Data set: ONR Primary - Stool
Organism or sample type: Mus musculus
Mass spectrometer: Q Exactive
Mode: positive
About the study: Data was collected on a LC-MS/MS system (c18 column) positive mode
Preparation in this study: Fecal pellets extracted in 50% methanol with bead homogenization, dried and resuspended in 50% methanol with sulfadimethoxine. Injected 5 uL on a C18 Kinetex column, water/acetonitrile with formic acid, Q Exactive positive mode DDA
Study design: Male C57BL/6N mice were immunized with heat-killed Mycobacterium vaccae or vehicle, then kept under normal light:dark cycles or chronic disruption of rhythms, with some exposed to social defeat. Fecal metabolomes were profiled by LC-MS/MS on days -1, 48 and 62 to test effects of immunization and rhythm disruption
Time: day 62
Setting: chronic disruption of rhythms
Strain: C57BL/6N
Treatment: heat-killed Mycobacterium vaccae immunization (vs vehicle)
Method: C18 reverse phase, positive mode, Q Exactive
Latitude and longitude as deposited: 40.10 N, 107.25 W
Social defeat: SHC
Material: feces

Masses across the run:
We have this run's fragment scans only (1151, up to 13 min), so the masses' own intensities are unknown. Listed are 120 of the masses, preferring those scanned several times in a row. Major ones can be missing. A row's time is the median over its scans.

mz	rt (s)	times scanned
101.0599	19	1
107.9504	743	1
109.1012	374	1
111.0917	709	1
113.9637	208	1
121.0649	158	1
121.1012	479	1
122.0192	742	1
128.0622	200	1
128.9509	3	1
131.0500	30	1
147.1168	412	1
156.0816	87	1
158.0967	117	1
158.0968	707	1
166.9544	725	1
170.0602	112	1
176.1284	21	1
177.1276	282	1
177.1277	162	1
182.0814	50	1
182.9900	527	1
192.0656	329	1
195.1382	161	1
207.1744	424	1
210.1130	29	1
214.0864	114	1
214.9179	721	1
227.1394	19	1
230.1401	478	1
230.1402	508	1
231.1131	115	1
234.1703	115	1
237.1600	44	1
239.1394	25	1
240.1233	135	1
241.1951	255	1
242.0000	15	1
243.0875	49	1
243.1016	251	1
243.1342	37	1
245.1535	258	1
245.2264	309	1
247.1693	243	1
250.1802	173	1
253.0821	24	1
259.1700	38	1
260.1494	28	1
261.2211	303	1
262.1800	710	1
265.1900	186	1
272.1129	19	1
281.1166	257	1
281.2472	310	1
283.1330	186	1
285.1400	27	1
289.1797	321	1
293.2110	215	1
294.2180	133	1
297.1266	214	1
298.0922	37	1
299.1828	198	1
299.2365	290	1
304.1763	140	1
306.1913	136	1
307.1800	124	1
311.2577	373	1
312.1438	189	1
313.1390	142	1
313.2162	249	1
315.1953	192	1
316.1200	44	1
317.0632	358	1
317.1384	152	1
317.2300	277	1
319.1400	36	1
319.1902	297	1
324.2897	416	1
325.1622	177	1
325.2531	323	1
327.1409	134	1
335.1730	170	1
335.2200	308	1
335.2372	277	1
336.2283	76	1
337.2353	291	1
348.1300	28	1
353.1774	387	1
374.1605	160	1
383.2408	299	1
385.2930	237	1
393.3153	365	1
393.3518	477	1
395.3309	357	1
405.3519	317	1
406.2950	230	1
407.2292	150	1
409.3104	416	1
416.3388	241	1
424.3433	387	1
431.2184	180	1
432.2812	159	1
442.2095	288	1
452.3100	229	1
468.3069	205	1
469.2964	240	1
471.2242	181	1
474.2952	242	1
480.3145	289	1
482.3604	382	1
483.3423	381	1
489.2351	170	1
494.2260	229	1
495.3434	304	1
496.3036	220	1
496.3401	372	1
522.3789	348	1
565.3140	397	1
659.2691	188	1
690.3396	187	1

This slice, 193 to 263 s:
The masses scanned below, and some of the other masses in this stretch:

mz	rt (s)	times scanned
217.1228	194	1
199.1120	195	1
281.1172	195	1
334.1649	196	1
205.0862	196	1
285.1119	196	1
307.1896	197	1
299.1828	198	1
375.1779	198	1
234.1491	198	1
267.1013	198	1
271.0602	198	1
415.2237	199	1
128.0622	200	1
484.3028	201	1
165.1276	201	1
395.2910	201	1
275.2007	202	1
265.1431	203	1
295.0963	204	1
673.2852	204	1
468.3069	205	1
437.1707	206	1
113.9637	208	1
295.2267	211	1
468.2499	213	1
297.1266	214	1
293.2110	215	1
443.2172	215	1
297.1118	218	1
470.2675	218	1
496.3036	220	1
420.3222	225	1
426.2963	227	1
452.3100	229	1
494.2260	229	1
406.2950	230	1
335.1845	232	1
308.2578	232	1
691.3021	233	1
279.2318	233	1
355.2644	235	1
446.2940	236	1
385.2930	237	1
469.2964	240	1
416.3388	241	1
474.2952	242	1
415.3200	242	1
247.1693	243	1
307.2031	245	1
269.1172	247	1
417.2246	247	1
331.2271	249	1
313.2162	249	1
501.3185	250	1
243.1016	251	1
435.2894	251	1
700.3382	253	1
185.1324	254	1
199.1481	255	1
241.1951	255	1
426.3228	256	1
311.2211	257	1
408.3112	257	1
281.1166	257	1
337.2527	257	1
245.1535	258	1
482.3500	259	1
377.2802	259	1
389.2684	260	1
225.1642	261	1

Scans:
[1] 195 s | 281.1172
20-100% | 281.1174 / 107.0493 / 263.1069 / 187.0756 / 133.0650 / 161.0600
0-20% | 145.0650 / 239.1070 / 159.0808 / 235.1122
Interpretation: Assigned product ions: 263.1069 C18H15O2+, 187.0756 C12H11O2+, 133.0650 C9H9O+, 107.0493 C7H7O+. The ion is C18H17O3+.

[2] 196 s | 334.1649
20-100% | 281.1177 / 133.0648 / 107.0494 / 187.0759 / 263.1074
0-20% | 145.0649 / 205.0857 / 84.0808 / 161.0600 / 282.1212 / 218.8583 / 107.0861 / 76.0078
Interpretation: Fragments: 281.1177 C18H17O3+, 133.0648 C9H9O+, 107.0494 C7H7O+. Ion C18H24NO5+, likely [M+NH4]+ of C18H20O5; structure open.

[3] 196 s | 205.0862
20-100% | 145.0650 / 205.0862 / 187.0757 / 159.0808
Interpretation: Assigned product ions: 187.0757 C12H11O2+, 145.0650 C10H9O+. The ion is C12H13O3+.

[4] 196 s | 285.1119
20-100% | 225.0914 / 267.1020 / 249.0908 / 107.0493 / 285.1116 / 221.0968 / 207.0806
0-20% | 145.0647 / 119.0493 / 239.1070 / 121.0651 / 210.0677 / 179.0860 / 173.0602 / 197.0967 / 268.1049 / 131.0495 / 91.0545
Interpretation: Fragment formulas: 267.1020 C17H15O3+, 249.0908 C17H13O2+, 225.0914 C15H13O2+, 107.0493 C7H7O+. Ion C17H17O4+, likely [M+H]+ of C17H16O4; structure open.

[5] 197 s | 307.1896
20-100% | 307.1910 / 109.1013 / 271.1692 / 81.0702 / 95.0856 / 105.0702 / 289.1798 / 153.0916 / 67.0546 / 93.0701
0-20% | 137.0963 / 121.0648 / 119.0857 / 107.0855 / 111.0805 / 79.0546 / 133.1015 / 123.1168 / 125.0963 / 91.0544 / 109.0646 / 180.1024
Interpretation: Assigned ions: 271.1692 C18H23O2+, 109.1013 C8H13+. Precursor ion composition C18H27O4+; no structure assigned.

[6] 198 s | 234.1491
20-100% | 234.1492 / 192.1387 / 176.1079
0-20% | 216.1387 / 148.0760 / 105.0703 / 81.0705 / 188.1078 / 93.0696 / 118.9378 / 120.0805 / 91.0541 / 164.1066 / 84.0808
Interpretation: Assigned product ions: 216.1387 C14H18NO+, 192.1387 C12H18NO+, 176.1079 C11H14NO+. The ion is C14H20NO2+.

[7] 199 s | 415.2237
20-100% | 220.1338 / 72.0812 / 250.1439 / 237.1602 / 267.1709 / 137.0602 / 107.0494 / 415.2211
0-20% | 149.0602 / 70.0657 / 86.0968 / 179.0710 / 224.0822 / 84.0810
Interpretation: Fragments: 220.1338 C13H18NO2+, 72.0812 C4H10N+. Ion C23H31N2O5+, likely [M+H]+ of C23H30N2O5; structure open. Class: Phenols.
Possible structures for C23H30N2O5 [M+H]+ (probability): COc1cc(CCC(=O)NCCCCNC(=O)CCc2ccc(O)cc2)ccc1O (in silico): 21%; other: 79%

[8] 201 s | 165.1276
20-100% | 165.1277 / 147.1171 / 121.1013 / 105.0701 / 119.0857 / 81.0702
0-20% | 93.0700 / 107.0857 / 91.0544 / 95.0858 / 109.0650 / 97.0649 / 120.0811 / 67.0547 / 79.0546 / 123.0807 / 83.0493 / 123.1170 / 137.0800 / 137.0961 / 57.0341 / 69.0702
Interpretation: Assigned ions: 147.1171 C11H15+, 121.1013 C9H13+, 105.0701 C8H9+. The ion is best explained as C11H17O+.

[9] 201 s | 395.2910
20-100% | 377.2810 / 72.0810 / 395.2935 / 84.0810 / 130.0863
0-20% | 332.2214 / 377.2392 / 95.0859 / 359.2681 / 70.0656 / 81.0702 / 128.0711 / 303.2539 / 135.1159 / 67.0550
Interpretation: Peaks explained: 377.2810 C22H37N2O3+, 72.0810 C4H10N+. The ion is C22H39N2O4+.

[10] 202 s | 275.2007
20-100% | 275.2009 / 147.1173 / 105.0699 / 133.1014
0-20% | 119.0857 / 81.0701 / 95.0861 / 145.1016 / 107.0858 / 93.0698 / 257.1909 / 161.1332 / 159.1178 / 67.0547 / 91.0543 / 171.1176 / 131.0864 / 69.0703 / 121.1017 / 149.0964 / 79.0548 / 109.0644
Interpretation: Assigned product ions: 147.1173 C11H15+, 133.1014 C10H13+, 105.0699 C8H9+. The ion is C18H27O2+. Class: Fatty Acyls.

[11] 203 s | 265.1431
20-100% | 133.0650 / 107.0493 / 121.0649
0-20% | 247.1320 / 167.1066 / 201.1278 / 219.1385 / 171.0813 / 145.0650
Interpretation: Fragment formulas: 133.0650 C9H9O+, 121.0649 C8H9O+, 107.0493 C7H7O+. The ion is C15H21O4+.

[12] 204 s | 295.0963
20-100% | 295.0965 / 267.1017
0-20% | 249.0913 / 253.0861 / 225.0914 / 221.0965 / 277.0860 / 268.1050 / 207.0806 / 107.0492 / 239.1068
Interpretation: Fragments: 267.1017 C17H15O3+, 253.0861 C16H13O3+, 249.0913 C17H13O2+, 225.0914 C15H13O2+. The ion is C18H15O4+.

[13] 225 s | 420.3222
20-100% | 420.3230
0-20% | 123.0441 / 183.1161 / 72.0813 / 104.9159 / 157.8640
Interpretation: By mass alone: 123.0441 C7H7O2+, 72.0813 C4H10N+.

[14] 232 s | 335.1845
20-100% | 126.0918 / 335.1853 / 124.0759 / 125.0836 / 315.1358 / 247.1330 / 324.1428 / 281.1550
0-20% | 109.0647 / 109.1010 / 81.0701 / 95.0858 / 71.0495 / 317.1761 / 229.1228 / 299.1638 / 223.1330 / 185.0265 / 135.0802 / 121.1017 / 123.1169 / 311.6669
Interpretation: Losses from the precursor: 2 H2O to 299.1638. By mass alone: 126.0918 C7H12NO+, 124.0759 C7H10NO+, 109.1010 C8H13+, 95.0858 C7H11+, 81.0701 C6H9+.

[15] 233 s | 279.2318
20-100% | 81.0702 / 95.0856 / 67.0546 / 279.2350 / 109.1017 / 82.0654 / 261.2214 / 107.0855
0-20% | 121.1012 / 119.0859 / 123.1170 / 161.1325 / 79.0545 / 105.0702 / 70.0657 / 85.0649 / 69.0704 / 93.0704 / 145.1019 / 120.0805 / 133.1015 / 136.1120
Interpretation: Losses from the precursor: H2O to 261.2214. By mass alone: 109.1017 C8H13+, 107.0855 C8H11+, 95.0856 C7H11+, 81.0702 C6H9+, 67.0546 C5H7+.

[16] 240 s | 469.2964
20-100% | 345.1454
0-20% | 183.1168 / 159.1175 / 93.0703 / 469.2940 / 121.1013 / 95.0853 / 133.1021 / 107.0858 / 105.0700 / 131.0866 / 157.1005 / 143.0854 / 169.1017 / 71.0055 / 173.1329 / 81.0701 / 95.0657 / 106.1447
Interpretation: By mass alone: 159.1175 C12H15+, 121.1013 C9H13+, 107.0858 C8H11+, 95.0853 C7H11+, 93.0703 C7H9+.

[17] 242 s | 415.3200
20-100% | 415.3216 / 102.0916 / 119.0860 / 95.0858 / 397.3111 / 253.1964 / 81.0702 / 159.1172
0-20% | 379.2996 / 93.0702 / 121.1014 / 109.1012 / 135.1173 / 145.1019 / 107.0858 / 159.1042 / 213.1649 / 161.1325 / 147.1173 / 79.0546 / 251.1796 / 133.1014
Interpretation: Losses from the precursor: H2O to 397.3111, 2 H2O to 379.2996. Assigned ions: 397.3111 C27H41O2+, 253.1964 C19H25+, 159.1172 C12H15+, 119.0860 C9H11+, 95.0858 C7H11+, 81.0702 C6H9+. The ion is C27H43O3+.
Possible structures for C27H42O3 [M+H]+ (probability): CC(CO)CCC(=O)C(C)C1=CCC2C3CC=C4CC(O)CCC4(C)C3CCC12C: 6%; CC1=C(CC=C2CCCC3(C)C2CCC3C(C)C=CC(O)C2CC2)CC(O)CC1O: 5%; Pseudodiosgenin, CC1=C(CCC(C)CO)OC2CC3C4CC=C5CC(O)CCC5(C)C4CCC3(C)C12: 4%; C=C1C(=CC=C2CCCC3(C)C2CCC3C(C)C=CC(O)C(C)C)CC(O)CC1O: 3%; other: 82%

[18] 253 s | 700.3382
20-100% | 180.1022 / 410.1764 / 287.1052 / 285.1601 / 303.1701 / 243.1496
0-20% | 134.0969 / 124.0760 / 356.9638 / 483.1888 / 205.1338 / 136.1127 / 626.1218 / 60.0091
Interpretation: Fragments: 483.1888 C24H27N4O7+, 303.1701 C17H23N2O3+, 243.1496 C15H19N2O+, 180.1022 C10H14NO2+, 134.0969 C9H12N+, 124.0760 C7H10NO+. Ion C35H50N5O8S+, likely [M+H]+ of C35H49N5O8S; structure open. Class: Tetrapyrroles and derivatives.
Possible structures for C35H49N5O8S [M+H]+ (probability): CCC1=C(C)C(Cc2[nH]c(Cc3[nH]c(CC4NC(=O)C(C)=C4CC)c(C)c3CCC(=O)O)c(CCC(=O)NCCS(=O)(=O)O)c2C)NC1=O (in silico): 6%; CCC1=C(C)C(Cc2[nH]c(Cc3[nH]c(CC4NC(=O)C(C)=C4CC)c(C)c3CCC(=O)NCCS(=O)(=O)O)c(CCC(=O)O)c2C)NC1=O (in silico): 5%; other: 89%

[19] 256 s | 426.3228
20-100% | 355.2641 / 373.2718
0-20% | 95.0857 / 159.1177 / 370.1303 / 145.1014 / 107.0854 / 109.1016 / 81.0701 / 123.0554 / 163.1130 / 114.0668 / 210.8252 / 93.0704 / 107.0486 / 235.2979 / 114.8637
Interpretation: Assigned product ions: 355.2641 C24H35O2+, 159.1177 C12H15+, 145.1014 C11H13+, 95.0857 C7H11+. [M+NH4]+ of C24H40O5: cholic acid, CC(CCC(=O)O)C1CCC2C3C(O)CC4CC(O)CCC4(C)C3CC(O)C12C, or an isomer much like it. Class: Steroids and steroid derivatives.
Possible structures for C24H40O5 [M+NH4]+ (probability): cholic acid, CC(CCC(=O)O)C1CCC2C3C(O)CC4CC(O)CCC4(C)C3CC(O)C12C: 23%; CC(CCC(=O)O)C1C(O)CC2C3C(O)CC4CCCCC4(C)C3CC(O)C21C: 6%; avicholic acid, CC(CCC(=O)O)C1C(O)CC2C3C(O)CC4CC(O)CCC4(C)C3CCC21C: 5%; 1,3,12-Trihydroxycholan-24-oic acid, CC(CCC(=O)O)C1CCC2C3CCC4CC(O)CC(O)C4(C)C3CC(O)C12C: 4%; 3alpha,12alpha,15alpha-Trihydroxy-5beta-cholan-24-oic Acid, CC(CCC(=O)O)C1CC(O)C2C3CCC4CC(O)CCC4(C)C3CC(O)C12C: 3%; other: 59%

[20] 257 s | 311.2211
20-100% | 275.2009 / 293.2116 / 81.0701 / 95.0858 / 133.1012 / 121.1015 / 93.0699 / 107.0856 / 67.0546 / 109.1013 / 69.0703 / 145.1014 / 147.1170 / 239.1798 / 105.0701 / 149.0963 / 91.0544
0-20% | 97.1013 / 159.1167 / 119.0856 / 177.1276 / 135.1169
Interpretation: Fragments: 293.2116 C18H29O3+, 275.2009 C18H27O2+, 133.1012 C10H13+, 121.1015 C9H13+, 95.0858 C7H11+, 81.0701 C6H9+. The ion is C18H31O4+. Class: Fatty Acyls.

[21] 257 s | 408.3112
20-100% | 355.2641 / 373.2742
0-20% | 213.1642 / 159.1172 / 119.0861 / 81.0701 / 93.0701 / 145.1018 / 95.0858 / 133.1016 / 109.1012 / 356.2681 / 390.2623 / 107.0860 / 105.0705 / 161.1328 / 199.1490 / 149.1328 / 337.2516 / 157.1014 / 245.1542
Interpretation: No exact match. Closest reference: ChenoDeoxyCholic acid, CC(CCC(=O)O)C1CCC2C3C(O)CC4CC(O)CCC4(C)C3CCC12C ([M+NH4]+ 410.3265), shifted by -2.0157 (-H2). 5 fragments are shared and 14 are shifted. Ion C24H42NO4+, neutral C24H38O4. Treat the relationship as a lead only.

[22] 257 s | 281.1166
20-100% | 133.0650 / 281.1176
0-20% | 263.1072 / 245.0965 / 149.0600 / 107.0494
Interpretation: Fragment formulas: 263.1072 C18H15O2+, 133.0650 C9H9O+. The ion is C18H17O3+. Class: Furanoid lignans.

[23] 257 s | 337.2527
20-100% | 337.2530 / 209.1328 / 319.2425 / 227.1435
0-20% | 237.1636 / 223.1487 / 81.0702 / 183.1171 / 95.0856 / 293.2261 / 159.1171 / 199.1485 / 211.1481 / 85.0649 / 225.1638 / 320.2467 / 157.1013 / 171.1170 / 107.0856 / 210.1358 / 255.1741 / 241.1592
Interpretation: Assigned product ions: 319.2425 C24H31+, 209.1328 C16H17+. Ion formula probably C24H33O+.

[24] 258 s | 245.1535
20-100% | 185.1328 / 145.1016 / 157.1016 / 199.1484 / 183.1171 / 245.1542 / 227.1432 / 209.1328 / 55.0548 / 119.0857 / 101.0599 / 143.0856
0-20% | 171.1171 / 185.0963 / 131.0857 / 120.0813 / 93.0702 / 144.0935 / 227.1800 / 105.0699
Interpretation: Peaks explained: 227.1432 C16H19O+, 199.1484 C15H19+, 185.1328 C14H17+, 183.1171 C14H15+, 157.1016 C12H13+, 145.1016 C11H13+. The ion is C16H21O2+.

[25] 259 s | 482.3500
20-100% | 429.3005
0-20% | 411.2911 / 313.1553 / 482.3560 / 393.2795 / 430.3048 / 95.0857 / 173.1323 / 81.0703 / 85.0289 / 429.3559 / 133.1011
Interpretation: Fragment formulas: 429.3005 C27H41O4+, 411.2911 C27H39O3+, 393.2795 C27H37O2+, 173.1323 C13H17+, 95.0857 C7H11+, 81.0703 C6H9+. Ion C27H48NO6+, likely [M+NH4]+ of C27H44O6; structure open. Class: Steroids and steroid derivatives.
Possible structures for C27H44O6 [M+NH4]+ (probability): Ecdysone, CC(C(O)CCC(C)(C)O)C1CCC2(O)C3=CC(=O)C4CC(O)C(O)CC4(C)C3CCC12C: 13%; CC(=CCCC(C)C1CCC2C3C(O)C(O)C4CC(O)CCC4(C)C3CC(O)C12C)C(=O)O: 4%; CC(CCCC(C)C1CCC2C3C(CCC12C)C1(C)CCC(O)(O)CC1=CC3(O)O)C(=O)O: 3%; other: 80%

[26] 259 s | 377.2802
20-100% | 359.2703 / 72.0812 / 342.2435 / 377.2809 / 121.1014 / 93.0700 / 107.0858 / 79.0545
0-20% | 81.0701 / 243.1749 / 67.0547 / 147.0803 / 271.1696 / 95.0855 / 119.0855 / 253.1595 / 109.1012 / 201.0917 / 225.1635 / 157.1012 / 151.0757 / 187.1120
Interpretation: Assigned ions: 359.2703 C22H35N2O2+, 342.2435 C22H32NO2+, 121.1014 C9H13+, 72.0812 C4H10N+. Ion C22H37N2O3+, likely [M+H]+ of C22H36N2O3; structure open.

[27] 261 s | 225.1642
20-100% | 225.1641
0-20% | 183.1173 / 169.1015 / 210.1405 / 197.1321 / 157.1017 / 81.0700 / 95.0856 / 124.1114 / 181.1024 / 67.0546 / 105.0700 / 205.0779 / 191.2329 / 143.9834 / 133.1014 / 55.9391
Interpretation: The ion is C17H21+.

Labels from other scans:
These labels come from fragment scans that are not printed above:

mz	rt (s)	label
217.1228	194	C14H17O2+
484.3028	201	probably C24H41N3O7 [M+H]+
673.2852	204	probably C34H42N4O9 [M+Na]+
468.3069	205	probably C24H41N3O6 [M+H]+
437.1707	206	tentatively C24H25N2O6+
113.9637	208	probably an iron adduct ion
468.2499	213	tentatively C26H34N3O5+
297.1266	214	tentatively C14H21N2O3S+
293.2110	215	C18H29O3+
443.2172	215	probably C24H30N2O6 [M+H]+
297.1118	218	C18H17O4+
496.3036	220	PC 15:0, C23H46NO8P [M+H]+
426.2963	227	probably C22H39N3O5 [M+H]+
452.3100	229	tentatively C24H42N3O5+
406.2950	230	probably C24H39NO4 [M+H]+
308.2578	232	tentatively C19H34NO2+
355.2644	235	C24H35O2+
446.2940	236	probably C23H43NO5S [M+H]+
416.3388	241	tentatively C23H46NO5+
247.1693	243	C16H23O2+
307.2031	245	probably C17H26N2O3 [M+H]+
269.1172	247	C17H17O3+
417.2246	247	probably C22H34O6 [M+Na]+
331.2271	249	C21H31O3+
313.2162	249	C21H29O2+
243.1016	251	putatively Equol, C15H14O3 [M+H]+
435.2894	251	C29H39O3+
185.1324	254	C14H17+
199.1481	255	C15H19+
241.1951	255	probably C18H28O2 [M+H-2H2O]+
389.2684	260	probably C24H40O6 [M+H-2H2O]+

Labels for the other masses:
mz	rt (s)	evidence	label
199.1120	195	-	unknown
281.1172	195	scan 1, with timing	probably [M+H-2H2O]+ of the molecule that gives 334.1649 (C18H20O5)
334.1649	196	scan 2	probably C18H20O5 [M+NH4]+
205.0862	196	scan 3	C12H13O3+
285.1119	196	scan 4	probably C17H16O4 [M+H]+
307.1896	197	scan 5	C18H27O4+
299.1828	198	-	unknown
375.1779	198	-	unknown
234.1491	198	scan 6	C14H20NO2+
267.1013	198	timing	probably [M+H-H2O]+ of the molecule that gives 285.1119 (C17H16O4)
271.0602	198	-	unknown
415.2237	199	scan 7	probably C23H30N2O5 [M+H]+
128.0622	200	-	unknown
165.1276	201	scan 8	C11H17O+
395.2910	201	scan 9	C22H39N2O4+
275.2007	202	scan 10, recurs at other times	C18H27O2+ (perhaps background, or a peak's tail)
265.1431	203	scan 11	C15H21O4+
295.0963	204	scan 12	C18H15O4+
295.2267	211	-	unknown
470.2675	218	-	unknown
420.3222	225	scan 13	unknown
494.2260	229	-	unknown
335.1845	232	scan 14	unknown
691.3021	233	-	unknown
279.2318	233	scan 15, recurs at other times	unknown (perhaps background, or a peak's tail)
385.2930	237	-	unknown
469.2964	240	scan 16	unknown
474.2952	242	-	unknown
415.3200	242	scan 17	C27H43O3+
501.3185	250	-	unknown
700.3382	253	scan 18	probably C35H49N5O8S [M+H]+
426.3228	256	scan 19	cholic acid or an isomer, C24H40O5 [M+NH4]+
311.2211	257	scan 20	C18H31O4+
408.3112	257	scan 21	probably C24H38O4 [M+NH4]+
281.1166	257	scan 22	C18H17O3+
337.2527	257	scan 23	tentatively C24H33O+
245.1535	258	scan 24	C16H21O2+
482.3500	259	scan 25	probably C27H44O6 [M+NH4]+
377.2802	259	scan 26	probably C22H36N2O3 [M+H]+
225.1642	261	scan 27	C17H21+

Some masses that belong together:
- At 196 s, 2 masses probably come from one molecule, C18H20O5: 334.1649 [M+NH4]+ and 281.1172 [M+H-2H2O]+.
- At 196 s, 2 masses probably come from one molecule, C17H16O4: 285.1119 [M+H]+ and 267.1013 [M+H-H2O]+.